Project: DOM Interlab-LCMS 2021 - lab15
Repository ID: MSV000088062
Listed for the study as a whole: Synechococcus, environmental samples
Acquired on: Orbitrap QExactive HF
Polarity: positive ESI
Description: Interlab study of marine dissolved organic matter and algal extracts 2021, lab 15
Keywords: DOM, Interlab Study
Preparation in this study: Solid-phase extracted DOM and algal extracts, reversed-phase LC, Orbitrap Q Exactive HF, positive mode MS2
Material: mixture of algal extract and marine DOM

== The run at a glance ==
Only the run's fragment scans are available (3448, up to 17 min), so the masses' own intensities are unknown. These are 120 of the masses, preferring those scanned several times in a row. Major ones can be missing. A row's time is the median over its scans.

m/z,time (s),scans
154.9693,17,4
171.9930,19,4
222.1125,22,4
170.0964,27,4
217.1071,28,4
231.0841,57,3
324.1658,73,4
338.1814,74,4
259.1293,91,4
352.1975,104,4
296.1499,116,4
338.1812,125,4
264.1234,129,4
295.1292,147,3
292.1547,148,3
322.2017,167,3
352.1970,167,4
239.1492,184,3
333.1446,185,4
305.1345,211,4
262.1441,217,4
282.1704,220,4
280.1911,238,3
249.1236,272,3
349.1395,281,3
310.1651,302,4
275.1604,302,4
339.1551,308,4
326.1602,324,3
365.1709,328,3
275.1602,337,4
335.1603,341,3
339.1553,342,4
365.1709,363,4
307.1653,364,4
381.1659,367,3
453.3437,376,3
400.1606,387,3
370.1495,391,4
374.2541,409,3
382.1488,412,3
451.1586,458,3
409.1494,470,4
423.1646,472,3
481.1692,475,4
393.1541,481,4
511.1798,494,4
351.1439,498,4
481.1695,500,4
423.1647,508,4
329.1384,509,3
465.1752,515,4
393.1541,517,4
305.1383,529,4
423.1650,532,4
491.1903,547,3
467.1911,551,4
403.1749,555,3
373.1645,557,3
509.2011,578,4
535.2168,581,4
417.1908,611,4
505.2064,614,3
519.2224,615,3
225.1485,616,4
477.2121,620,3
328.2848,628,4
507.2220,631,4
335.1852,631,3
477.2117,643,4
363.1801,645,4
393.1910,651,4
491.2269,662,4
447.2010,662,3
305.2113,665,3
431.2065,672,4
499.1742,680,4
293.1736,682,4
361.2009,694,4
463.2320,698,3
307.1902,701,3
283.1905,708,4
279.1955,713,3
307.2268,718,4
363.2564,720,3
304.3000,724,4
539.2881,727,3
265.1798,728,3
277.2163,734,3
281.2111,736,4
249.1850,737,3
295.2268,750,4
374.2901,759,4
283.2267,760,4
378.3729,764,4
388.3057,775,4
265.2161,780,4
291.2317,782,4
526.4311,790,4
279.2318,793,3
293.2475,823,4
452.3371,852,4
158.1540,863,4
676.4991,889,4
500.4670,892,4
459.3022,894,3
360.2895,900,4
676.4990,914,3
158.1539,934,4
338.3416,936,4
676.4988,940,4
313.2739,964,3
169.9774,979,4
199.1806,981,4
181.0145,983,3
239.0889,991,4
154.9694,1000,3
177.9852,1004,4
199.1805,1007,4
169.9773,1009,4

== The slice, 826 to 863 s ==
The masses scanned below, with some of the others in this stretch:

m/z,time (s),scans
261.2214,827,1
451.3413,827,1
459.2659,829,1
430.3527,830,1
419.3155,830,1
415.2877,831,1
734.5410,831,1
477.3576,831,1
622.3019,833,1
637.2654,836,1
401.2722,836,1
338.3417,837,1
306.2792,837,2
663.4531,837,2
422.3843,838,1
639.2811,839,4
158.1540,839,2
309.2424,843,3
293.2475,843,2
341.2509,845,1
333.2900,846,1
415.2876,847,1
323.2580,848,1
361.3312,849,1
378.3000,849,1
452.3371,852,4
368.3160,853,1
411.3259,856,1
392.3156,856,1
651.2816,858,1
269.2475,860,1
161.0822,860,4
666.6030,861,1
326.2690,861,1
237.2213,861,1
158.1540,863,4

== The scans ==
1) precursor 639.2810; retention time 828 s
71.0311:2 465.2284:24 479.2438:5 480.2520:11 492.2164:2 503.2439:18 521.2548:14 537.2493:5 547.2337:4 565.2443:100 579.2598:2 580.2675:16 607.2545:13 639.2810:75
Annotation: Ion formula probably C36H39N4O7+.
Peaks: m/z 537.2493 C32H33N4O4+ (C4H6O3 lost); m/z 565.2443 C33H33N4O5+ (C3H6O2 lost); m/z 580.2675 C34H36N4O5+•; m/z 607.2545 C35H35N4O6+ (CH4O lost); m/z 639.2810 precursor

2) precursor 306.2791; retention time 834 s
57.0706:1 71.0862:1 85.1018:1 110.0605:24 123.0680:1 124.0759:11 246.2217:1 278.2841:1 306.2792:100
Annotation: [M+H]+ of C20H35NO; a weak lead is 4-(tetradecylamino)phenol, CCCCCCCCCCCCCCNc1ccc(O)cc1 or something close to it. Likely class: Organonitrogen compounds.
Peaks: m/z 57.0706 C4H9+; m/z 71.0862 C5H11+; m/z 110.0605 C6H8NO+ (C14H28 lost); m/z 124.0759 C7H10NO+ (C13H26 lost); m/z 306.2792 precursor

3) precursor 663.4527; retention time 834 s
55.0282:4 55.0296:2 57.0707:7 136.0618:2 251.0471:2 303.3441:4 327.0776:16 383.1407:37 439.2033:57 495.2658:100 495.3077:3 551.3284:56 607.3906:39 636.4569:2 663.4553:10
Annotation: Level 3: C42H63O4P | [M+H]+ | Tris(2,4-di-tert-butylphenyl)phosphate or isomer | CC(C)(C)c1ccc(OP(=O)(Oc2ccc(C(C)(C)C)cc2C(C)(C)C)Oc2ccc(C(C)(C)C)cc2C(C)(C)C)c(C(C)(C)C)c1.
Peaks: m/z 383.1407 C22H24O4P+; m/z 439.2033 C26H32O4P+; m/z 495.2658 C30H40O4P+ (C12H24 lost); m/z 551.3284 C34H48O4P+ (C8H16 lost); m/z 607.3906 C38H56O4P+ (C4H8 lost); m/z 663.4553 precursor

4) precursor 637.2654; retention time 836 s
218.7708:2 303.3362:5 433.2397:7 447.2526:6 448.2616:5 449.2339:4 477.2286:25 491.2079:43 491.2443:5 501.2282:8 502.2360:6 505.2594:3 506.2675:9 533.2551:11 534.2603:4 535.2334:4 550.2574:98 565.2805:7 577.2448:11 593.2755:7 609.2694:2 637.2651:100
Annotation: Tentative formulas, best first: C35H41O11+, score 0.81; C36H37N4O7+, score 0.10. If right, neutral C35H40O11, [M+H]+. Assuming C35H41O11+: fragments: 593.2755 C34H41O9+, 577.2448 C33H37O9+, 565.2805 C33H41O8+, 535.2334 C31H35O8+, 533.2551 C32H37O7+, 501.2282 C31H33O6+, 491.2443 C30H35O6+, 491.2079 C29H31O7+, 477.2286 C29H33O6+, 449.2339 C28H33O5+, 447.2526 C29H35O4+, 433.2397 C28H33O4+. Losses from the precursor: C2H4O2 to 577.2448, C6H10O4 to 491.2079.

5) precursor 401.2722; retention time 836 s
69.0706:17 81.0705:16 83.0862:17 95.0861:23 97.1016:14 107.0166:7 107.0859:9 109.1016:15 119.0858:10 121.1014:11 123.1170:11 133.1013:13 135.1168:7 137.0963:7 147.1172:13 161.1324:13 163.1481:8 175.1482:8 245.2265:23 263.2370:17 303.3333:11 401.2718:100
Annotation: Tentative formulas, best first: C22H41O4S+, score 0.42. Low-mass fragments fit 163.1481 C12H19+, 161.1324 C12H17+, 147.1172 C11H15+, 137.0963 C9H13O+, 135.1168 C10H15+, 133.1013 C10H13+, 123.1170 C9H15+, 121.1014 C9H13+, 119.0858 C9H11+, 109.1016 C8H13+, 107.0859 C8H11+, 97.1016 C7H13+, 95.0861 C7H11+, 83.0862 C6H11+, 81.0705 C6H9+, 69.0706 C5H9+.

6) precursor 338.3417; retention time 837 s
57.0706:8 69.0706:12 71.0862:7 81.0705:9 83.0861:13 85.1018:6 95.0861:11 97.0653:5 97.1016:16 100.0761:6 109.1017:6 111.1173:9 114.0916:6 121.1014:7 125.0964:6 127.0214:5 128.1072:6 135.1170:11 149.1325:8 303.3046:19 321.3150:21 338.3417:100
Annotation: Likely formula C22H43NO ([M+H]+, ion C22H44NO+). Likely class: Fatty Acyls.
Peaks: m/z 57.0706 C4H9+; m/z 69.0706 C5H9+; m/z 71.0862 C5H11+; m/z 81.0705 C6H9+; m/z 83.0861 C6H11+; m/z 85.1018 C6H13+; m/z 95.0861 C7H11+; m/z 97.0653 C6H9O+; m/z 97.1016 C7H13+; m/z 100.0761 C5H10NO+; m/z 109.1017 C8H13+; m/z 111.1173 C8H15+; m/z 114.0916 C6H12NO+; m/z 121.1014 C9H13+; m/z 125.0964 C8H13O+; m/z 128.1072 C7H14NO+; m/z 135.1170 C10H15+; m/z 149.1325 C11H17+; m/z 303.3046 C22H39+ (H2O + NH3 lost); m/z 321.3150 C22H41O+ (NH3 lost); m/z 338.3417 precursor

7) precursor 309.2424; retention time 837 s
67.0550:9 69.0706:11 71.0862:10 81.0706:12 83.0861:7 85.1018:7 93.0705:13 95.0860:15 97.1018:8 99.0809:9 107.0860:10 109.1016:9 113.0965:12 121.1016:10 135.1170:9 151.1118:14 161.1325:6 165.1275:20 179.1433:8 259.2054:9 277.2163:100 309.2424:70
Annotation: Composition C19H33O3+; not identified further. Likely class: Fatty Acyls.
Peaks: m/z 67.0550 C5H7+; m/z 69.0706 C5H9+; m/z 71.0862 C5H11+; m/z 81.0706 C6H9+; m/z 83.0861 C6H11+; m/z 85.1018 C6H13+; m/z 93.0705 C7H9+; m/z 95.0860 C7H11+; m/z 97.1018 C7H13+; m/z 99.0809 C6H11O+; m/z 107.0860 C8H11+; m/z 109.1016 C8H13+; m/z 113.0965 C7H13O+ (C12H20O2 lost); m/z 121.1016 C9H13+ (C10H20O3 lost); m/z 135.1170 C10H15+ (C9H18O3 lost); m/z 151.1118 C10H15O+ (C9H18O2 lost); m/z 161.1325 C12H17+ (C7H16O3 lost); m/z 165.1275 C11H17O+ (C8H16O2 lost); m/z 179.1433 C12H19O+ (C7H14O2 lost); m/z 259.2054 C18H27O+; m/z 277.2163 C18H29O2+ (CH4O lost); m/z 309.2424 precursor

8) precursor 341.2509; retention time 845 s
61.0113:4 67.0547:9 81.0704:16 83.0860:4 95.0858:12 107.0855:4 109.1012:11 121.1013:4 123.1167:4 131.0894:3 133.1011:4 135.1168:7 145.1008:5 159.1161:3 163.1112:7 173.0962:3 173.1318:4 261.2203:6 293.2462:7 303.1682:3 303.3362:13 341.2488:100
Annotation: Low-mass fragments fit 135.1168 C10H15+, 133.1011 C10H13+, 123.1167 C9H15+, 121.1013 C9H13+, 109.1012 C8H13+, 107.0855 C8H11+, 95.0858 C7H11+, 83.0860 C6H11+, 81.0704 C6H9+, 67.0547 C5H7+.

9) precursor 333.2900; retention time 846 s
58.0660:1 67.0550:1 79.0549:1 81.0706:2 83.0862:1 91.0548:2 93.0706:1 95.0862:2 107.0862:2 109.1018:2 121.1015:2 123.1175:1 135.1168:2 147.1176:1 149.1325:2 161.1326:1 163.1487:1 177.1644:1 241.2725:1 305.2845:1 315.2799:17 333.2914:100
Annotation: Composition C21H37N2O+; not identified further.
Peaks: m/z 58.0660 C3H8N+; m/z 67.0550 C5H7+; m/z 79.0549 C6H7+; m/z 81.0706 C6H9+; m/z 83.0862 C6H11+; m/z 91.0548 C7H7+; m/z 93.0706 C7H9+; m/z 95.0862 C7H11+; m/z 107.0862 C8H11+; m/z 109.1018 C8H13+; m/z 121.1015 C9H13+; m/z 123.1175 C9H15+; m/z 135.1168 C10H15+ (C11H22N2O lost); m/z 147.1176 C11H15+ (C10H22N2O lost); m/z 149.1325 C11H17+ (C10H20N2O lost); m/z 161.1326 C12H17+ (C9H20N2O lost); m/z 163.1487 C12H19+ (C9H18N2O lost); m/z 177.1644 C13H21+ (C8H16N2O lost); m/z 315.2799 C21H35N2+ (H2O lost); m/z 333.2914 precursor

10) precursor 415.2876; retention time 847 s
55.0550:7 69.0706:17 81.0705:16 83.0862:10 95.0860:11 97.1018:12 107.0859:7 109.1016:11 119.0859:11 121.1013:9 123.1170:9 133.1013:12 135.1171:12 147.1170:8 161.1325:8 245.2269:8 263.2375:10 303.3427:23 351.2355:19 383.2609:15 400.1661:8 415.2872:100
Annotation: Low-mass fragments fit 161.1325 C12H17+, 147.1170 C11H15+, 135.1171 C10H15+, 133.1013 C10H13+, 123.1170 C9H15+, 121.1013 C9H13+, 119.0859 C9H11+, 109.1016 C8H13+, 107.0859 C8H11+, 97.1018 C7H13+, 95.0860 C7H11+, 83.0862 C6H11+, 81.0705 C6H9+, 69.0706 C5H9+, 55.0550 C4H7+.

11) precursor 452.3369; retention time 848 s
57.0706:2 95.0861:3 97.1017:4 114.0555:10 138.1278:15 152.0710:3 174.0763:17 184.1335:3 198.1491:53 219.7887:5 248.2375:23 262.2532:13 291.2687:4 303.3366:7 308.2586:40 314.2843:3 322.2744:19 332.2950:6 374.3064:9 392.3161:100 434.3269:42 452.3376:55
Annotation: Likely formula C26H45NO5 ([M+H]+, ion C26H46NO5+).
Peaks: m/z 114.0555 C5H8NO2+; m/z 138.1278 C9H16N+; m/z 174.0763 C7H12NO4+; m/z 198.1491 C11H20NO2+; m/z 248.2375 C17H30N+; m/z 262.2532 C18H32N+ (C8H14O5 lost); m/z 291.2687 C20H35O+ (C6H11NO4 lost); m/z 308.2586 C19H34NO2+ (C7H12O3 lost); m/z 322.2744 C20H36NO2+ (C6H10O3 lost); m/z 332.2950 C22H38NO+ (C4H8O4 lost); m/z 374.3064 C24H40NO2+ (C2H6O3 lost); m/z 392.3161 C24H42NO3+ (C2H4O2 lost); m/z 434.3269 C26H44NO4+ (H2O lost); m/z 452.3376 precursor

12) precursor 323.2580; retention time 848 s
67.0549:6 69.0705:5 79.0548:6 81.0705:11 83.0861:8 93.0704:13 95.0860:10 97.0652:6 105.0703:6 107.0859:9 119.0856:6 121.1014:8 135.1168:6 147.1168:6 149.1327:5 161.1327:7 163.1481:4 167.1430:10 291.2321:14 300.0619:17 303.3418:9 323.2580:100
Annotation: Composition C20H35O3+; not identified further.
Peaks: m/z 67.0549 C5H7+; m/z 69.0705 C5H9+; m/z 79.0548 C6H7+; m/z 81.0705 C6H9+; m/z 83.0861 C6H11+; m/z 93.0704 C7H9+; m/z 95.0860 C7H11+; m/z 97.0652 C6H9O+; m/z 105.0703 C8H9+; m/z 107.0859 C8H11+; m/z 119.0856 C9H11+; m/z 121.1014 C9H13+; m/z 135.1168 C10H15+ (C10H20O3 lost); m/z 147.1168 C11H15+ (C9H20O3 lost); m/z 149.1327 C11H17+ (C9H18O3 lost); m/z 161.1327 C12H17+ (C8H18O3 lost); m/z 163.1481 C12H19+ (C8H16O3 lost); m/z 167.1430 C11H19O+ (C9H16O2 lost); m/z 291.2321 C19H31O2+ (CH4O lost); m/z 323.2580 precursor

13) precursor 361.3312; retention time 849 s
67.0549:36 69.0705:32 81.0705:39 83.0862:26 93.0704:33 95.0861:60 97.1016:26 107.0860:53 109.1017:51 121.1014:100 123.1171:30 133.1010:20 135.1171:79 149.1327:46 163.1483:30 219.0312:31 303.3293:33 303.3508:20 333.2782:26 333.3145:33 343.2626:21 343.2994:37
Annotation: Tentative formulas, best first: C21H45O4+, score 0.49. Low-mass fragments fit 149.1327 C11H17+, 135.1171 C10H15+, 133.1010 C10H13+, 123.1171 C9H15+, 121.1014 C9H13+, 109.1017 C8H13+, 107.0860 C8H11+, 97.1016 C7H13+, 95.0861 C7H11+, 93.0704 C7H9+, 83.0862 C6H11+, 81.0705 C6H9+, 69.0705 C5H9+, 67.0549 C5H7+.

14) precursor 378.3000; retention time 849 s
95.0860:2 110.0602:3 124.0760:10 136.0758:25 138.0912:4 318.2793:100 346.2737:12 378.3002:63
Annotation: Composition C23H40NO3+; not identified further.
Peaks: m/z 124.0760 C7H10NO+; m/z 136.0758 C8H10NO+; m/z 318.2793 C21H36NO+ (C2H4O2 lost); m/z 346.2737 C22H36NO2+ (CH4O lost); m/z 378.3002 precursor

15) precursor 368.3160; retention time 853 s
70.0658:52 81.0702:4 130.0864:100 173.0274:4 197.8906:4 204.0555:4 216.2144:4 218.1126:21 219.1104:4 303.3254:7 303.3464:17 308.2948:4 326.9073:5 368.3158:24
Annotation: Tentative formulas, best first: C22H42NO3+, score 0.70. If right, neutral C22H41NO3, [M+H]+. Assuming C22H42NO3+: assigned product ions: 308.2948 C20H38NO+, 130.0864 C6H12NO2+, 70.0658 C4H8N+.

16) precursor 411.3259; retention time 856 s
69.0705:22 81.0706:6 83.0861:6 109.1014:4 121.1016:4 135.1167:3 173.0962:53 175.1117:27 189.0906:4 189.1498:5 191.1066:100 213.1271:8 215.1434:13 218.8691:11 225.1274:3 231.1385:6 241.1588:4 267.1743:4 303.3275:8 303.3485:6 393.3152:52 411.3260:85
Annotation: Composition C28H43O2+; not identified further. Likely class: Steroids and steroid derivatives.
Peaks: m/z 69.0705 C5H9+; m/z 81.0706 C6H9+; m/z 83.0861 C6H11+; m/z 109.1014 C8H13+; m/z 121.1016 C9H13+; m/z 173.0962 C12H13O+; m/z 175.1117 C12H15O+; m/z 191.1066 C12H15O2+; m/z 213.1271 C15H17O+ (C13H26O lost); m/z 215.1434 C15H19O+ (C13H24O lost); m/z 231.1385 C15H19O2+ (C13H24 lost); m/z 267.1743 C19H23O+ (C9H20O lost); m/z 393.3152 C28H41O+ (H2O lost); m/z 411.3260 precursor
Possible structures (probability): C=C(CCC(C)C1CCC2C3=C(CCC21C)C1(C)CCC(O)CC1=CC3=O)C(C)C as [M+H]+ (in silico) 10%; Ergosterol peroxide, CC(C)C(C)C=CC(C)C1CCC2C1(C)CCC1C23C=CC2(CC(O)CCC12C)OO3 as [M+H-H2O]+ 4%; something else 86%

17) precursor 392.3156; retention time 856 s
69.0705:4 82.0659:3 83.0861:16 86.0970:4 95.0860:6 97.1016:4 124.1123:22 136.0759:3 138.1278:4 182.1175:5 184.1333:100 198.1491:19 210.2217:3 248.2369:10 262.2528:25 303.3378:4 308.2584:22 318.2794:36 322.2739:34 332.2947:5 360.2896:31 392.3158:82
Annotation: Composition C24H42NO3+; not identified further.
Peaks: m/z 69.0705 C5H9+; m/z 83.0861 C6H11+; m/z 86.0970 C5H12N+; m/z 95.0860 C7H11+; m/z 124.1123 C8H14N+; m/z 182.1175 C10H16NO2+; m/z 184.1333 C10H18NO2+; m/z 198.1491 C11H20NO2+ (C13H22O lost); m/z 248.2369 C17H30N+ (C7H12O3 lost); m/z 262.2528 C18H32N+ (C6H10O3 lost); m/z 308.2584 C19H34NO2+ (C5H8O lost); m/z 318.2794 C21H36NO+ (C3H6O2 lost); m/z 322.2739 C20H36NO2+ (C4H6O lost); m/z 332.2947 C22H38NO+ (C2H4O2 lost); m/z 360.2896 C23H38NO2+ (CH4O lost); m/z 392.3158 precursor

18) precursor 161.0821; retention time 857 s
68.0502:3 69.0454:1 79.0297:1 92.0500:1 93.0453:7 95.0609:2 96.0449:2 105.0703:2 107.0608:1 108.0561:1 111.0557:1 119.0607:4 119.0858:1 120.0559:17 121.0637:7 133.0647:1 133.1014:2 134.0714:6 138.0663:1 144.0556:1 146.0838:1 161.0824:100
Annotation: Composition C8H9N4+; not identified further.
Peaks: m/z 68.0502 C4H6N+ (C4H3N3 lost); m/z 69.0454 C3H5N2+ (C5H4N2 lost); m/z 79.0297 C4H3N2+ (C4H6N2 lost); m/z 92.0500 C6H6N+ (C2H3N3 lost); m/z 93.0453 C5H5N2+ (C3H4N2 lost); m/z 95.0609 C5H7N2+ (C3H2N2 lost); m/z 107.0608 C6H7N2+ (C2H2N2 lost); m/z 108.0561 C5H6N3+ (C3H3N lost); m/z 119.0607 C7H7N2+ (CH2N2 lost); m/z 120.0559 C6H6N3+ (C2H3N lost); m/z 121.0637 C6H7N3+•; m/z 134.0714 C7H8N3+ (HCN lost); m/z 144.0556 C8H6N3+ (NH3 lost); m/z 161.0824 precursor

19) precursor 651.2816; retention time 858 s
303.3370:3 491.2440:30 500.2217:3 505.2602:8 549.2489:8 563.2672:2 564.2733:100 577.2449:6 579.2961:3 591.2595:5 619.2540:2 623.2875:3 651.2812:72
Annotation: Tentative formulas, best first: C36H43O11+, score 0.21.

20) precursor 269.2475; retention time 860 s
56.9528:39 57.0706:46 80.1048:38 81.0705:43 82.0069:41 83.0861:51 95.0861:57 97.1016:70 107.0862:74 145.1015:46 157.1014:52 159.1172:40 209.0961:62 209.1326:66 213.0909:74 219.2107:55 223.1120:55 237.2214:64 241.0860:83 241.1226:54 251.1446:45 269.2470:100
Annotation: Likely formula C17H32O2 ([M+H]+, ion C17H33O2+).

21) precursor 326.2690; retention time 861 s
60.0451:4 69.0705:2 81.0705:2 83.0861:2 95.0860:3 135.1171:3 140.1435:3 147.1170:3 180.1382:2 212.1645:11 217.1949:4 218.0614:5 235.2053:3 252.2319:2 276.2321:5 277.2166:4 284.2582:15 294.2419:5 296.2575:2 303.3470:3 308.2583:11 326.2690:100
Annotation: Composition C19H36NO3+; not identified further.
Peaks: m/z 60.0451 C2H6NO+; m/z 69.0705 C5H9+; m/z 81.0705 C6H9+; m/z 83.0861 C6H11+; m/z 95.0860 C7H11+; m/z 135.1171 C10H15+ (C9H21NO3 lost); m/z 140.1435 C9H18N+ (C10H18O3 lost); m/z 147.1170 C11H15+; m/z 180.1382 C11H18NO+ (C8H18O2 lost); m/z 212.1645 C12H22NO2+ (C7H14O lost); m/z 217.1949 C16H25+; m/z 235.2053 C16H27O+ (C3H9NO2 lost); m/z 252.2319 C16H30NO+ (C3H6O2 lost); m/z 276.2321 C18H30NO+; m/z 277.2166 C18H29O2+; m/z 284.2582 C17H34NO2+ (C2H2O lost); m/z 308.2583 C19H34NO2+ (H2O lost); m/z 326.2690 precursor

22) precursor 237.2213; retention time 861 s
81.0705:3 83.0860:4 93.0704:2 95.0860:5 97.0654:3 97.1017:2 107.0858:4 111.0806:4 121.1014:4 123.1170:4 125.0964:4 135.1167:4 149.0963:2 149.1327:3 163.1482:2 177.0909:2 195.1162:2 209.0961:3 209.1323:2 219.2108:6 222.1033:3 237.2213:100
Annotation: Composition C16H29O+; not identified further.
Peaks: m/z 81.0705 C6H9+ (C10H20O lost); m/z 83.0860 C6H11+ (C10H18O lost); m/z 93.0704 C7H9+ (C9H20O lost); m/z 95.0860 C7H11+ (C9H18O lost); m/z 97.0654 C6H9O+ (C10H20 lost); m/z 97.1017 C7H13+ (C9H16O lost); m/z 107.0858 C8H11+ (C8H18O lost); m/z 111.0806 C7H11O+ (C9H18 lost); m/z 121.1014 C9H13+ (C7H16O lost); m/z 123.1170 C9H15+ (C7H14O lost); m/z 125.0964 C8H13O+ (C8H16 lost); m/z 135.1167 C10H15+ (C6H14O lost); m/z 149.1327 C11H17+ (C5H12O lost); m/z 163.1482 C12H19+ (C4H10O lost); m/z 219.2108 C16H27+ (H2O lost); m/z 237.2213 precursor

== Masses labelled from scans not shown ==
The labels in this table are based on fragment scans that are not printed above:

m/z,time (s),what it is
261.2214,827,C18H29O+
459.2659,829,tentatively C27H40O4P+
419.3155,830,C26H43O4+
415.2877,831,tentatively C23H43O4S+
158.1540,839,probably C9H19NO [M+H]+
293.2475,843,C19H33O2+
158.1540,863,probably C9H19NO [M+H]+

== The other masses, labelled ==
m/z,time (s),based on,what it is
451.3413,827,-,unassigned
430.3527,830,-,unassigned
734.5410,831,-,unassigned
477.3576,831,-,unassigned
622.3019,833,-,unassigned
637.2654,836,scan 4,unassigned
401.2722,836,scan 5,unassigned
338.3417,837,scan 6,probably C22H43NO [M+H]+
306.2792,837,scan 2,"tentatively 4-(tetradecylamino)phenol or an isomer, C20H35NO [M+H]+"
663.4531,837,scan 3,"tentatively Tris(2,4-di-tert-butylphenyl)phosphate or an isomer, C42H63O4P [M+H]+, usually a lab contaminant"
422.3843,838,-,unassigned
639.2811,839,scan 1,tentatively C36H39N4O7+
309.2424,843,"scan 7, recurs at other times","C19H33O3+ (perhaps background, or a peak's tail)"
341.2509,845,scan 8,unassigned
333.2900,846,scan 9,C21H37N2O+
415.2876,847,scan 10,unassigned
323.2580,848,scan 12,C20H35O3+
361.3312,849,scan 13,unassigned
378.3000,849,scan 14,C23H40NO3+
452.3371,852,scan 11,probably C26H45NO5 [M+H]+
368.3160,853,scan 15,unassigned
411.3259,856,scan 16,C28H43O2+
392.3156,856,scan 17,C24H42NO3+
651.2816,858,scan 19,unassigned
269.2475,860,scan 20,probably C17H32O2 [M+H]+
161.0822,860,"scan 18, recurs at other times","C8H9N4+ (perhaps background, or a peak's tail)"
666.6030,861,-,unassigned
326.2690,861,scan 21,C19H36NO3+
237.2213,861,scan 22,C16H29O+